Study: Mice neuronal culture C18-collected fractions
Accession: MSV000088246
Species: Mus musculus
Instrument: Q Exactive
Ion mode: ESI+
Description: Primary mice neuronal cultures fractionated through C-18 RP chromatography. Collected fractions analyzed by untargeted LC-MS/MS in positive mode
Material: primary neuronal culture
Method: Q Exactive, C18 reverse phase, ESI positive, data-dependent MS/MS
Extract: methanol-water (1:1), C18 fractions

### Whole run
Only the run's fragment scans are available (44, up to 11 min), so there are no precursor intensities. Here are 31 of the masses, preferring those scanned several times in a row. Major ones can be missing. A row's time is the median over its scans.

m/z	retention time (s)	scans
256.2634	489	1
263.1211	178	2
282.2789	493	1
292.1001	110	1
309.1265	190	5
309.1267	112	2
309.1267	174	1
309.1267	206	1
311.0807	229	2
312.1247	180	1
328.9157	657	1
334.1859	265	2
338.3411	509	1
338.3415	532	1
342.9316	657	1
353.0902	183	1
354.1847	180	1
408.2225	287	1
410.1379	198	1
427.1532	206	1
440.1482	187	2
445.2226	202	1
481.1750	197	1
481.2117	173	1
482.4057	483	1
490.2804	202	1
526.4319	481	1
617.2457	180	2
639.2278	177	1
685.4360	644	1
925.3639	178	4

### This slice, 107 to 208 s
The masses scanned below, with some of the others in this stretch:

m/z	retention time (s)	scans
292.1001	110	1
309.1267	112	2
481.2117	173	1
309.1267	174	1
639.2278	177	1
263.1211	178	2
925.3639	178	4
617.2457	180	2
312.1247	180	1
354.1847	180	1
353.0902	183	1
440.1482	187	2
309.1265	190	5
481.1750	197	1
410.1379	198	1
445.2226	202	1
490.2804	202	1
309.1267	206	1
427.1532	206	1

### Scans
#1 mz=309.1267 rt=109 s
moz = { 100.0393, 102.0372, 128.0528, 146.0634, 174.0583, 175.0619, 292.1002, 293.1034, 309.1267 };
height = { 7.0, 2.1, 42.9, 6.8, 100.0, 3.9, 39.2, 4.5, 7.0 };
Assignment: [M+H]+ of C15H20N2O3S; a weak lead is benzylpenilloic acid, CC1(C)SC(CNC(=O)Cc2ccccc2)NC1C(=O)O or something close to it. Confidence 0.52. Class: Carboxylic acids and derivatives.
Structure candidates for C15H20N2O3S [M+H]+, most likely first:
- benzylpenilloic acid, CC1(C)SC(CNC(=O)Cc2ccccc2)NC1C(=O)O (0.45)
- none of these (0.55)
Fragment ions:
- 100.0393: C4H6NO2+
- 128.0528: C6H10NS+
- 146.0634: C6H12NOS+
- 174.0583: C7H12NO2S+
- 292.1002: C15H18NO3S+ (loss of NH3)
- 309.1267: precursor

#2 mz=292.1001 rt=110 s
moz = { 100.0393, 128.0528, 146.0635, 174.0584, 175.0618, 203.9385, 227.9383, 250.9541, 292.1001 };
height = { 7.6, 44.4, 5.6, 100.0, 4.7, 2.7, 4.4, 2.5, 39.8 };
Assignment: Comes out with scan 1, and together they fit one molecule, C15H20N2O3S, as [M+H]+ there and [M+H-NH3]+ here. So this ion is probably C15H18NO3S+.
Fragment ions:
- 100.0393: C4H6NO2+
- 128.0528: C6H10NS+
- 146.0635: C6H12NOS+
- 174.0584: C7H12NO2S+
- 292.1001: precursor

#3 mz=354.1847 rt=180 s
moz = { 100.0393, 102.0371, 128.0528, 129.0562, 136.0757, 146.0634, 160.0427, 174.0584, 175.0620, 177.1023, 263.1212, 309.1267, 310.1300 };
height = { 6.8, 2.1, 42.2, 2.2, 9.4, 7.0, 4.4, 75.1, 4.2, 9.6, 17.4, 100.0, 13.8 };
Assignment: Ranked ion formulas (unconfirmed): C17H28N3O3S+, score 0.60. Top candidate: [M+H]+ of C17H27N3O3S. Under C17H28N3O3S+: assigned ions: 309.1267 C15H21N2O3S+, 263.1212 C14H19N2OS+, 177.1023 C10H13N2O+, 174.0584 C7H12NO2S+, 160.0427 C6H10NO2S+, 146.0634 C6H12NOS+, 136.0757 C8H10NO+, 128.0528 C6H10NS+, 100.0393 C4H6NO2+. Neutral losses: C2H7N to 309.1267, C3H9NO2 to 263.1212.

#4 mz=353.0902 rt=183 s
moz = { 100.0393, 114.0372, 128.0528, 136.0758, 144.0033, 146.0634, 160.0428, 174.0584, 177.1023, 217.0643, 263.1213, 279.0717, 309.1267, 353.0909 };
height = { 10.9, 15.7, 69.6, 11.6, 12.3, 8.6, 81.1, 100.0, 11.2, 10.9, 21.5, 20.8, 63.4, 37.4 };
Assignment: Low-mass fragments fit 136.0758 C8H10NO+, 100.0393 C4H6NO2+.

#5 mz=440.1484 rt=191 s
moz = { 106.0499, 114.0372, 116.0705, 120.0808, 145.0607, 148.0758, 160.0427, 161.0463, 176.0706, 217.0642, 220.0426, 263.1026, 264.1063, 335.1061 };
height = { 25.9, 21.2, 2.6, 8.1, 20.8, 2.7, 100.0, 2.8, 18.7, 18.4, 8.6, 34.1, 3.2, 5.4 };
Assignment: Tentative composition C19H26N3O7S+. Confidence 0.62. Class: Carboxylic acids and derivatives.
Structure candidates for C19H25N3O7S [M+H]+, most likely first:
- CC1(C)SC(C(NC(=O)Cc2ccccc2)C(=O)NC(CO)C(=O)O)NC1C(=O)O (in silico) (0.11)
- CC1(C)SC(C(N=C(O)Cc2ccccc2)C(=O)OCC(N)C(=O)O)NC1C(=O)O (0.05)
- none of these (0.84)
Fragment ions:
- 106.0499: C3H8NO3+
- 114.0372: C5H8NS+
- 120.0808: C8H10N+
- 145.0607: C5H9N2O3+
- 160.0427: C6H10NO2S+
- 176.0706: C10H10NO2+
- 220.0426: C11H10NO2S+
- 263.1026: C13H15N2O4+
- 335.1061: C16H19N2O4S+

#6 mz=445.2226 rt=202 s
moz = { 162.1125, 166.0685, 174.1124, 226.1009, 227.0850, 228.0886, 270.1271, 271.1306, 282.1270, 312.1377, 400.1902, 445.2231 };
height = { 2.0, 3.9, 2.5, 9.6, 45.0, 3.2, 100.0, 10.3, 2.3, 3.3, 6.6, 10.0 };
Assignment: Ion C18H33N6O5S+, likely [M+H]+ of C18H32N6O5S; structure open. Confidence 0.74. Class: Biotin and derivatives.
Structure candidates, most likely first:
- [N-]=[N+]=NCCOCCOCCOCCNC(=O)CCCCC1SCC2NC(=O)NC21 as [M+H]+ (0.49)
- C=CC(=O)OCCNC(=O)NCCNC(=O)CCCCC1SCC2NC(=O)NC21 as [M+NH4]+ (0.03)
- none of these (0.48)
Fragment ions:
- 226.1009: C10H16N3OS+
- 270.1271: C12H20N3O2S+
- 445.2231: precursor

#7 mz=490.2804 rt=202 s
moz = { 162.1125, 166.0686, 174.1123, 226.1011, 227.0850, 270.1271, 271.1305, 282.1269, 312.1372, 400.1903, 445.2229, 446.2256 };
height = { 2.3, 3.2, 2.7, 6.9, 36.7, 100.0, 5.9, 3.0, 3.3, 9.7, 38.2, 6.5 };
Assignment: Neutral losses: C2H7N to 445.2229.

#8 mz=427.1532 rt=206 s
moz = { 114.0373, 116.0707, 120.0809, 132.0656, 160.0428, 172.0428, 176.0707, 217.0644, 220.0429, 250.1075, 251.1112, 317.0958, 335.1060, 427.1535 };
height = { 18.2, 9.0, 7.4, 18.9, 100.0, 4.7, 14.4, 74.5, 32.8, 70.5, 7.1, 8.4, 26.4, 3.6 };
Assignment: Ranked ion formulas (unconfirmed): C19H27N2O7S+, score 0.46. Low-mass fragments fit 132.0656 C5H10NO3+, 120.0809 C8H10N+, 116.0707 C5H10NO2+.

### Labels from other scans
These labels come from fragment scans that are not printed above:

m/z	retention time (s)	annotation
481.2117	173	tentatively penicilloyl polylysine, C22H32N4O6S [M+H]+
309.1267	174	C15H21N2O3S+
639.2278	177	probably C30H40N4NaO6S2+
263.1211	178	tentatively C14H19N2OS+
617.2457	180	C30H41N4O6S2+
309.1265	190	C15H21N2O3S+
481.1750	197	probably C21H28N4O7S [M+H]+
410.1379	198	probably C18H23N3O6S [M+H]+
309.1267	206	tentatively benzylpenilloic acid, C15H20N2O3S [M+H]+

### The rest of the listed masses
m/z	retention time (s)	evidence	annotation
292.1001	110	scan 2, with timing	probably [M+H-NH3]+ of the molecule that gives 309.1267 (tentatively benzylpenilloic acid or an isomer)
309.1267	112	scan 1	tentatively benzylpenilloic acid or an isomer, C15H20N2O3S [M+H]+
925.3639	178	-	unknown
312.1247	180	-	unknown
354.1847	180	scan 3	unknown
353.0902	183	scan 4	unknown
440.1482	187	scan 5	tentatively C19H26N3O7S+
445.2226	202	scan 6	probably C18H32N6O5S [M+H]+
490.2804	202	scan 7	unknown
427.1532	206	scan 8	unknown

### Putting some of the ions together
- At 112 s, 2 masses probably come from one molecule, tentatively benzylpenilloic acid or an isomer (C15H20N2O3S): 309.1267 [M+H]+ and 292.1001 [M+H-NH3]+.